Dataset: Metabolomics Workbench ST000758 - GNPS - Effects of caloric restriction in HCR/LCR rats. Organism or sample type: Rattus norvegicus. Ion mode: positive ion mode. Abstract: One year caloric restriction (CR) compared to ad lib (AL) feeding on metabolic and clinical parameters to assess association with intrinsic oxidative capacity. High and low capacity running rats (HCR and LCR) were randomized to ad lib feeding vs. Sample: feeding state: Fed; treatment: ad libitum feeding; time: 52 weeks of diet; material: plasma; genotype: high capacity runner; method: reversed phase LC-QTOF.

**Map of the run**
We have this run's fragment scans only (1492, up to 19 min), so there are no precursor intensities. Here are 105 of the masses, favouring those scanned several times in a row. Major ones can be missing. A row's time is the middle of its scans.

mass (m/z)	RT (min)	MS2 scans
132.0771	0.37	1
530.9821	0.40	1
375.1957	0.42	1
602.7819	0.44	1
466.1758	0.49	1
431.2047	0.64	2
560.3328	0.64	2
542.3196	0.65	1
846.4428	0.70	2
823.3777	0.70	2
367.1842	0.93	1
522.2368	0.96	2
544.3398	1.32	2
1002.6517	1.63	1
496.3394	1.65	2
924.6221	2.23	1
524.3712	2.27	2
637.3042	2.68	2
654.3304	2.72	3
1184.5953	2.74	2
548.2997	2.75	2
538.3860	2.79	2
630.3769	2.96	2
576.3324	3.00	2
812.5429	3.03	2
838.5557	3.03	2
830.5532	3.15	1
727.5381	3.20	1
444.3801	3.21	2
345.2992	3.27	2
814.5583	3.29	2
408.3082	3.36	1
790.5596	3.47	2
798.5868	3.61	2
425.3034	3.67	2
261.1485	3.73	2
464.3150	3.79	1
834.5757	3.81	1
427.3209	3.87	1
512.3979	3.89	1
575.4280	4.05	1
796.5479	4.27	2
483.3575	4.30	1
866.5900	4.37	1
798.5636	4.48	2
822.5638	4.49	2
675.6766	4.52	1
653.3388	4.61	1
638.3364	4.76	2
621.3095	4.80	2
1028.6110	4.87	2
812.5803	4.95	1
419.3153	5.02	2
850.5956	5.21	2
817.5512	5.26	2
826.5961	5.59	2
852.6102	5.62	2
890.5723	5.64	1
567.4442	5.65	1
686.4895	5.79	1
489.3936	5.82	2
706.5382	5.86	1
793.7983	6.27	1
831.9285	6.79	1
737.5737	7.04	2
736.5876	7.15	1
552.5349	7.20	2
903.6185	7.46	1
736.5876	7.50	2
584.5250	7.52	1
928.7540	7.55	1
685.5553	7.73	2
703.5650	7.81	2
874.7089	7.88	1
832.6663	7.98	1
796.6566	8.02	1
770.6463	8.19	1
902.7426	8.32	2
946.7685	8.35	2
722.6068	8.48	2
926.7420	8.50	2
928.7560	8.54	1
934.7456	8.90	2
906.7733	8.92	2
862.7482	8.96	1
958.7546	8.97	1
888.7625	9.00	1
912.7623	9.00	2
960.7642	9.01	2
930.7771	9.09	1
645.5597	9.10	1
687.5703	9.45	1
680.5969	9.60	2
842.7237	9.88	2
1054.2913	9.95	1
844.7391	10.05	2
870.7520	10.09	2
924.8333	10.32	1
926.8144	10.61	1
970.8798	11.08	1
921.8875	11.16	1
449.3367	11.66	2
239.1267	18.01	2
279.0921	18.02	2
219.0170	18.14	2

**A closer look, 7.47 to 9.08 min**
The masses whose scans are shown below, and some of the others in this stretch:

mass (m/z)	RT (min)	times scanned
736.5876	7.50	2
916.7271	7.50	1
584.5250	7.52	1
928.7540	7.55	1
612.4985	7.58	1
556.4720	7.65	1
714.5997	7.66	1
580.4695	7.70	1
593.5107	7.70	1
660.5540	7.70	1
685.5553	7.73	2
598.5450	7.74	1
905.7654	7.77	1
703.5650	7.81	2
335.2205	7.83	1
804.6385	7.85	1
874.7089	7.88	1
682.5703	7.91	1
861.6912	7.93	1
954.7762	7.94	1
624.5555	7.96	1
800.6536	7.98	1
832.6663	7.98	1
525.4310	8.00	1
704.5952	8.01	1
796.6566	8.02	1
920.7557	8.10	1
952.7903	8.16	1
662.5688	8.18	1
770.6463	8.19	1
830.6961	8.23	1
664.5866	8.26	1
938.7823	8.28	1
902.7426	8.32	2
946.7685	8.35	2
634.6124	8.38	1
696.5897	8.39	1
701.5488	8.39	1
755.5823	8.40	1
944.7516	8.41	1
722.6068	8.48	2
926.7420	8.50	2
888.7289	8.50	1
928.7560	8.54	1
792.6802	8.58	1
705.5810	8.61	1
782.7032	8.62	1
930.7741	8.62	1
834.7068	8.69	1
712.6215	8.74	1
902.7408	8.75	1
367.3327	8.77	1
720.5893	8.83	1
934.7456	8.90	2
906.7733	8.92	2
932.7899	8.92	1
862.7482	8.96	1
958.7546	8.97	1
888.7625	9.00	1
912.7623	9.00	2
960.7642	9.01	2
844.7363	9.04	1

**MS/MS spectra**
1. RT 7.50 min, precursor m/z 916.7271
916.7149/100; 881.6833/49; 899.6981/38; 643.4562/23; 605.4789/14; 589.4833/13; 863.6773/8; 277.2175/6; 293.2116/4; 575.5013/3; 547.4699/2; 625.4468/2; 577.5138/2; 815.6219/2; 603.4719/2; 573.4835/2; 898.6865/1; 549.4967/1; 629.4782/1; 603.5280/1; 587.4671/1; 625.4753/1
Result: Best ion formula, uncertain: C55H98NO9+.
Peaks: 277.2175 C18H29O2+ | 293.2116 C18H29O3+ | 547.4699 C35H63O4+ | 575.5013 C37H67O4+ | 589.4833 C37H65O5+ | 605.4789 C37H65O6+ | 643.4562 C39H63O7+ | 863.6773 C55H91O7+ loss of 2 H2O + NH3 | 881.6833 C55H93O8+ loss of H2O + NH3 | 899.6981 C55H95O9+ loss of NH3 | 916.7149 C55H98NO9+ precursor

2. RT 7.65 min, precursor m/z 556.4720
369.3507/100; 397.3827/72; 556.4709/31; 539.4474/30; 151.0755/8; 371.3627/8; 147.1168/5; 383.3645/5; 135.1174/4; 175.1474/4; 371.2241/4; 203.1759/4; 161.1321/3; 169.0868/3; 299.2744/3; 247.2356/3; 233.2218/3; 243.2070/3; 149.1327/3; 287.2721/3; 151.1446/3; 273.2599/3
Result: Formula only (level 4): ion C36H62NO3+; adduct uncertain.
Peaks: 135.1174 C10H15+ | 147.1168 C11H15+ | 151.0755 C9H11O2+ | 175.1474 C13H19+ | 369.3507 C27H45+ | 397.3827 C29H49+ | 539.4474 C36H59O3+ loss of NH3 | 556.4709 C36H62NO3+ precursor

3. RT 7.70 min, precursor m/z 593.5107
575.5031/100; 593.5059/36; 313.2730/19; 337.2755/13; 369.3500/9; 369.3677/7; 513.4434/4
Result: Likely formula C37H68O5 ([M+H]+, ion C37H69O5+). Class: Glycerolipids.
Peaks: 313.2730 C19H37O3+ | 337.2755 C21H37O3+ | 575.5031 C37H67O4+ loss of H2O

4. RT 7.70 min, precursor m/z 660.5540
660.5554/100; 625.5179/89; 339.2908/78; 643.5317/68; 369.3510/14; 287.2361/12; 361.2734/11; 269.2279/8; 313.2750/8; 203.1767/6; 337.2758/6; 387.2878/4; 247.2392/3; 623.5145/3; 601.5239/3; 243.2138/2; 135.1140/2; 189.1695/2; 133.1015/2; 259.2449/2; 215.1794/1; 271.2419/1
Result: Fragments are those of a diacylglycerol. Mass fits DG 38:5, C41H70O5, as [M+NH4]+. Sum composition; the individual chains are not resolved.
Peaks: 269.2279 C20H29+ | 287.2361 C20H31O+ | 313.2750 C19H37O3+ | 337.2758 C21H37O3+ | 339.2908 C21H39O3+ | 361.2734 C23H37O3+ | 369.3510 C27H45+ | 387.2878 C25H39O3+ | 625.5179 C41H69O4+ loss of H2O + NH3 | 643.5317 C41H71O5+ loss of NH3 | 660.5554 C41H74NO5+ precursor

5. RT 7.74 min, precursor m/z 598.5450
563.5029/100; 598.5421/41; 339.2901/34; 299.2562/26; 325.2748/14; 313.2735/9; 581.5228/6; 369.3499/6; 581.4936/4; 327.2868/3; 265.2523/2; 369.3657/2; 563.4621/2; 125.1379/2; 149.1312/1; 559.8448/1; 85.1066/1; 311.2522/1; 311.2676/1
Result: Likely formula C36H68O5 ([M+NH4]+, ion C36H72NO5+). Class: Glycerolipids.
Peaks: 313.2735 C19H37O3+ | 325.2748 C20H37O3+ | 339.2901 C21H39O3+ | 563.5029 C36H67O4+ loss of H2O + NH3 | 598.5421 C36H72NO5+ precursor

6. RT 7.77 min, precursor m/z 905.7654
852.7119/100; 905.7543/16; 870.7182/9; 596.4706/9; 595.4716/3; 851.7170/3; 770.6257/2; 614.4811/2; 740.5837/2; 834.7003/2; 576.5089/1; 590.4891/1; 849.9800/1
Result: Best ion formula, uncertain: C55H102NO8+. What was isolated is the M+1 isotope of that ion.

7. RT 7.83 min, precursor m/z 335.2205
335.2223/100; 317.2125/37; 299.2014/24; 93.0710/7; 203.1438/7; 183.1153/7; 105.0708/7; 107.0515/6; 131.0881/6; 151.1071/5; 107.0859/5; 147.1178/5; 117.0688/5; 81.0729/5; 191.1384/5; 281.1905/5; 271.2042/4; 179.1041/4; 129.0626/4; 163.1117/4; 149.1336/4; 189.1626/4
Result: The ion is C20H31O4+.
Peaks: 93.0710 C7H9+ | 105.0708 C8H9+ | 107.0859 C8H11+ | 147.1178 C11H15+ | 149.1336 C11H17+ | 163.1117 C11H15O+ | 203.1438 C14H19O+ | 271.2042 C19H27O+ loss of CH2O2 + H2O | 281.1905 C20H25O+ loss of 3 H2O | 299.2014 C20H27O2+ loss of 2 H2O | 317.2125 C20H29O3+ loss of H2O | 335.2223 C20H31O4+ precursor

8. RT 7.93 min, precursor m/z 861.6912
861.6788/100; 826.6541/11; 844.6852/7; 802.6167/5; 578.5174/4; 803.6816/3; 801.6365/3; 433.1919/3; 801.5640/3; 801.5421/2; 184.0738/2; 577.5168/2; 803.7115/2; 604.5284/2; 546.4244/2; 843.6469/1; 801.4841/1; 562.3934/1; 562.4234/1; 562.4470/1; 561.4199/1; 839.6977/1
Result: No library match. No confident formula. Mass differences fit H2O + NH3 to 826.6541, C3H9N to 802.6167.

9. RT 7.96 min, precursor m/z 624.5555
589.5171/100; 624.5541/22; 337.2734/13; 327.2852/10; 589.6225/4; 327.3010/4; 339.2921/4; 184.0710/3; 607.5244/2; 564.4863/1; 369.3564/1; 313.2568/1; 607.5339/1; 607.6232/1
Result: Best ion formula, uncertain: C38H74NO5+.
Peaks: 337.2734 C21H37O3+ | 589.5171 C38H69O4+ loss of H2O + NH3 | 624.5541 C38H74NO5+ precursor

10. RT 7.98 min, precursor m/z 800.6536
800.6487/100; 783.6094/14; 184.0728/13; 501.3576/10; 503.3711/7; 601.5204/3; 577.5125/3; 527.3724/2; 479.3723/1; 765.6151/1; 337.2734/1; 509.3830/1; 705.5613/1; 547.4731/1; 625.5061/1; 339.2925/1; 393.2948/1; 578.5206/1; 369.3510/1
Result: Lipid: PC O-38:2 (C46H90NO7P, [M+H]+).
Peaks: 184.0728 C5H15NO4P+ | 337.2734 C21H37O3+ | 527.3724 C29H54NO5P+• | 547.4731 C35H63O4+ | 705.5613 C43H78O5P+ | 765.6151 C46H86O6P+ loss of H2O + NH3 | 800.6487 C46H91NO7P+ precursor

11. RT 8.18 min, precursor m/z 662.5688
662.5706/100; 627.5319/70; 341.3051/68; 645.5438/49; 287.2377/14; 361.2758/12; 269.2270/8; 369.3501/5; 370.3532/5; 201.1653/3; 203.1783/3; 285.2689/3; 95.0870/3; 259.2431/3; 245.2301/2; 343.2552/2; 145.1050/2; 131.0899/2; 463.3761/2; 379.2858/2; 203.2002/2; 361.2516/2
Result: Lipid: DG 18:0_20:4 (C41H72O5, [M+NH4]+).
Peaks: 201.1653 C15H21+ | 203.1783 C15H23+ | 269.2270 C20H29+ | 287.2377 C20H31O+ | 341.3051 C21H41O3+ | 361.2758 C23H37O3+ | 369.3501 C27H45+ | 627.5319 C41H71O4+ loss of H2O + NH3 | 645.5438 C41H73O5+ loss of NH3 | 662.5706 C41H76NO5+ precursor

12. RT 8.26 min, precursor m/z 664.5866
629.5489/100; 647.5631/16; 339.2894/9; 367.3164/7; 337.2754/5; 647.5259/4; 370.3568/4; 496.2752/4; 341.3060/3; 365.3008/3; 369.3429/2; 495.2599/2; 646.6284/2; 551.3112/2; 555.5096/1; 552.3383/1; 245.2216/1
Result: Likely formula C41H74O5 ([M+NH4]+, ion C41H78NO5+). Class: Glycerolipids.
Peaks: 337.2754 C21H37O3+ | 339.2894 C21H39O3+ | 629.5489 C41H73O4+ loss of H2O + NH3 | 647.5631 C41H75O5+ loss of NH3

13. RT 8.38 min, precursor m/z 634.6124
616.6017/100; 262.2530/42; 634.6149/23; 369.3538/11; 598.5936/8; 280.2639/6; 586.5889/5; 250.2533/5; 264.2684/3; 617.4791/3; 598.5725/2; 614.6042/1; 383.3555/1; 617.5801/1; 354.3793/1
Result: Likely formula C41H79NO3 ([M+H]+, ion C41H80NO3+).
Peaks: 250.2533 C17H32N+ | 262.2530 C18H32N+ | 280.2639 C18H34NO+ | 598.5936 C41H76NO+ loss of 2 H2O | 616.6017 C41H78NO2+ loss of H2O | 634.6149 C41H80NO3+ precursor

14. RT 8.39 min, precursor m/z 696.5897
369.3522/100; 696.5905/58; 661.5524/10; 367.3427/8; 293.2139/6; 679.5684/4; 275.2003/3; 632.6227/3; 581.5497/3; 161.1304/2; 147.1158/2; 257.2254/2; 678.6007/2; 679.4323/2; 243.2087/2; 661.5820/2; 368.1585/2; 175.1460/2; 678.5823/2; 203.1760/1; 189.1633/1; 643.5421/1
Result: Likely formula C45H74O4 ([M+NH4]+, ion C45H78NO4+). Class: Steroids and steroid derivatives.
Peaks: 369.3522 C27H45+ | 661.5524 C45H73O3+ loss of H2O + NH3 | 696.5905 C45H78NO4+ precursor

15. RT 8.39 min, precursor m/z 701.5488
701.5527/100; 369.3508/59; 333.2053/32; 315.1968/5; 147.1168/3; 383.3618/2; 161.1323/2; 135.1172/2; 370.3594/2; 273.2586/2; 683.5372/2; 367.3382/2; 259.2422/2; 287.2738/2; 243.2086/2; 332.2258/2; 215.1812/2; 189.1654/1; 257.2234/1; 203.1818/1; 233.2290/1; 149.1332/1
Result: Comes out with scan 14, and together they fit one molecule, C45H74O4, as [M+NH4]+ there and [M+Na]+ here. That would make the ion C45H74NaO4+.
Peaks: 147.1168 C11H15+ | 161.1323 C12H17+ | 315.1968 C20H27O3+ | 701.5527 C45H74NaO4+ precursor

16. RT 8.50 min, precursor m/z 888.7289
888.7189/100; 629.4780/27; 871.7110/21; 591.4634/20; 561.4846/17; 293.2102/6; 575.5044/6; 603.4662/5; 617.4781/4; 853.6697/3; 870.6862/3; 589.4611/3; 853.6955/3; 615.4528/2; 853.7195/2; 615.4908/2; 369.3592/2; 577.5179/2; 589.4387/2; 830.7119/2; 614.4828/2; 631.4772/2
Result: Best ion formula, uncertain: C54H98NO8+.
Peaks: 293.2102 C18H29O3+ | 575.5044 C37H67O4+ | 577.5179 C37H69O4+ | 591.4634 C36H63O6+ | 603.4662 C37H63O6+ | 614.4828 C38H64NO5+ | 617.4781 C38H65O6+ | 629.4780 C39H65O6+ | 853.6955 C54H93O7+ loss of H2O + NH3

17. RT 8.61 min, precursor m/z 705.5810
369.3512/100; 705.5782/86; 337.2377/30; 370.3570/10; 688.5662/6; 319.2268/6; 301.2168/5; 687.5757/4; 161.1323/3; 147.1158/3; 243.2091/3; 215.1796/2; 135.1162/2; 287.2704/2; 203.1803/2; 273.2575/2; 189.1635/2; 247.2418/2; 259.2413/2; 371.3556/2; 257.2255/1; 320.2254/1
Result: The ion is C47H77O4+. Class: Steroids and steroid derivatives.
Peaks: 301.2168 C20H29O2+ | 319.2268 C20H31O3+ | 337.2377 C20H33O4+ | 369.3512 C27H45+ | 687.5757 C47H75O3+ loss of H2O | 705.5782 C47H77O4+ precursor

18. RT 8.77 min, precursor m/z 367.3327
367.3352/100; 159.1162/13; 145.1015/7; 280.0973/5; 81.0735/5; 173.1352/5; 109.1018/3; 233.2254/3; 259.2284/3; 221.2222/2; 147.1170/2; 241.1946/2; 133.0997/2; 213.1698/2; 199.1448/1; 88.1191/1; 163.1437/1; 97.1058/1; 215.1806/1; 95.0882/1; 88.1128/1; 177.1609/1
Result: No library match. No confident formula. Low-mass fragments fit 163.1437 C7H19N2O2+, 147.1170 C11H15+, 145.1015 C11H13+, 109.1018 C8H13+, 88.1128 C5H14N+.

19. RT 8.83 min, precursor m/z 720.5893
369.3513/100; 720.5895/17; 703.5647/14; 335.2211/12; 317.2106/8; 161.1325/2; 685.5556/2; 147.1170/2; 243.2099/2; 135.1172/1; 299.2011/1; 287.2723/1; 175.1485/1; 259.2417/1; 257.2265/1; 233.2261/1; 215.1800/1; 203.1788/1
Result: The ion is C45H79NNaO4+. This ion alone may not settle the call.
Peaks: 703.5647 C45H76NaO4+ loss of NH3 | 720.5895 C45H79NNaO4+ precursor

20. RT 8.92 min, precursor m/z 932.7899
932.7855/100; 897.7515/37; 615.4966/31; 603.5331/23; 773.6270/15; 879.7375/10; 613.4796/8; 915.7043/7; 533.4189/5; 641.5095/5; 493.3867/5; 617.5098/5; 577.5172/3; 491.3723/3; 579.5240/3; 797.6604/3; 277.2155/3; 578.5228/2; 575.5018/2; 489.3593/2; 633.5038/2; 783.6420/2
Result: The ion is C57H106NO8+. Class: Glycerolipids.
Peaks: 277.2155 C18H29O2+ | 489.3593 C30H49O5+ | 491.3723 C30H51O5+ | 533.4189 C33H57O5+ | 575.5018 C37H67O4+ | 577.5172 C37H69O4+ | 603.5331 C39H71O4+ | 615.4966 C39H67O5+ | 773.6270 C48H85O7+ | 897.7515 C57H101O7+ loss of H2O + NH3 | 932.7855 C57H106NO8+ precursor

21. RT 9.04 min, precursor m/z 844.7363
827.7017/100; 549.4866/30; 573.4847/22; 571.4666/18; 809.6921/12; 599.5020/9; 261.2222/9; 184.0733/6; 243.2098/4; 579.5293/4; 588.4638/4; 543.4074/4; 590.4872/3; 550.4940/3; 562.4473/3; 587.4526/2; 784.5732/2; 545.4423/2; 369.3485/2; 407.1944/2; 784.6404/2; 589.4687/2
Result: The ion is C53H98NO6+.

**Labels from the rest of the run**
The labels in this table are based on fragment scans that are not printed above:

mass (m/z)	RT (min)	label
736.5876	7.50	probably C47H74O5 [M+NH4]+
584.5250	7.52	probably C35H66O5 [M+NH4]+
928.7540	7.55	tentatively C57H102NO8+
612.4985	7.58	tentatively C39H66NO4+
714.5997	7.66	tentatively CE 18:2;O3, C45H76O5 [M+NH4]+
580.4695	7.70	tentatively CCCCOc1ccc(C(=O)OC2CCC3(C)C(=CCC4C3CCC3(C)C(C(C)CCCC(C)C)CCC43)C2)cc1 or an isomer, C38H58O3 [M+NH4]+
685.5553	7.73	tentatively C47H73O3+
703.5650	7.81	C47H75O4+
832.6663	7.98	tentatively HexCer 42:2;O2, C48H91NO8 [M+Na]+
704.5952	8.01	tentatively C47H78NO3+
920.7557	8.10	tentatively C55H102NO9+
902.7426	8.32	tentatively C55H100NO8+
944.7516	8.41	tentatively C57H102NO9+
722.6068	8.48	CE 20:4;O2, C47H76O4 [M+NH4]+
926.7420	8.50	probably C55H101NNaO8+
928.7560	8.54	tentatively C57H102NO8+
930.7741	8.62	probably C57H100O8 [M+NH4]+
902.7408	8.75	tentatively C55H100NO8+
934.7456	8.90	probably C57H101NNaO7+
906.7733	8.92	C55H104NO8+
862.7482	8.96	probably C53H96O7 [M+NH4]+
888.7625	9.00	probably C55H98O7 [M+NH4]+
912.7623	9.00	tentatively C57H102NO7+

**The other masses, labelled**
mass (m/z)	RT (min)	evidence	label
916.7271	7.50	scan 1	tentatively C55H98NO9+
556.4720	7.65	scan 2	C36H62NO3+
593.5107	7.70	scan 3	probably C37H68O5 [M+H]+
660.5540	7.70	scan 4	DG 38:5, C41H70O5 [M+NH4]+
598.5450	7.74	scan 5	probably C36H68O5 [M+NH4]+
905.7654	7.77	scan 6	perhaps an isotope peak of C55H102NO8+
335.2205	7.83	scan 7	C20H31O4+
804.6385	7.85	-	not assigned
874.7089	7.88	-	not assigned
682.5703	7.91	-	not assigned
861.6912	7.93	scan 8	not assigned
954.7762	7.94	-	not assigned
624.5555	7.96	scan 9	tentatively C38H74NO5+
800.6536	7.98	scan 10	PC O-38:2, C46H90NO7P [M+H]+
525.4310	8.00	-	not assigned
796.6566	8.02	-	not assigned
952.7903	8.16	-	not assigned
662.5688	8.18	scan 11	DG 18:0_20:4, C41H72O5 [M+NH4]+
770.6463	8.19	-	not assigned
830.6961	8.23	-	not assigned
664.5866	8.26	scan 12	probably C41H74O5 [M+NH4]+
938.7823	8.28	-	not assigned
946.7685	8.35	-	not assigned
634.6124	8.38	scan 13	probably C41H79NO3 [M+H]+
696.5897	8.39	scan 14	probably C45H74O4 [M+NH4]+
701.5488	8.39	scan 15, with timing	probably [M+Na]+ of the molecule that gives 696.5897 (C45H74O4)
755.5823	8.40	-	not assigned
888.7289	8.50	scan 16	tentatively C54H98NO8+
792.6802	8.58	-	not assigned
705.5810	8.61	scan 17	C47H77O4+
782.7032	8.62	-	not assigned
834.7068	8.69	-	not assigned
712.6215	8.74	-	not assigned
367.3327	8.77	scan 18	not assigned
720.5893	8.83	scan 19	probably C45H79NNaO4+
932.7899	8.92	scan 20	C57H106NO8+
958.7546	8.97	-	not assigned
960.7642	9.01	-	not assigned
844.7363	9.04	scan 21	probably C53H98NO6+

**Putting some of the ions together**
- At 8.39 min, 2 masses probably come from one molecule, C45H74O4: 696.5897 [M+NH4]+ and 701.5488 [M+Na]+.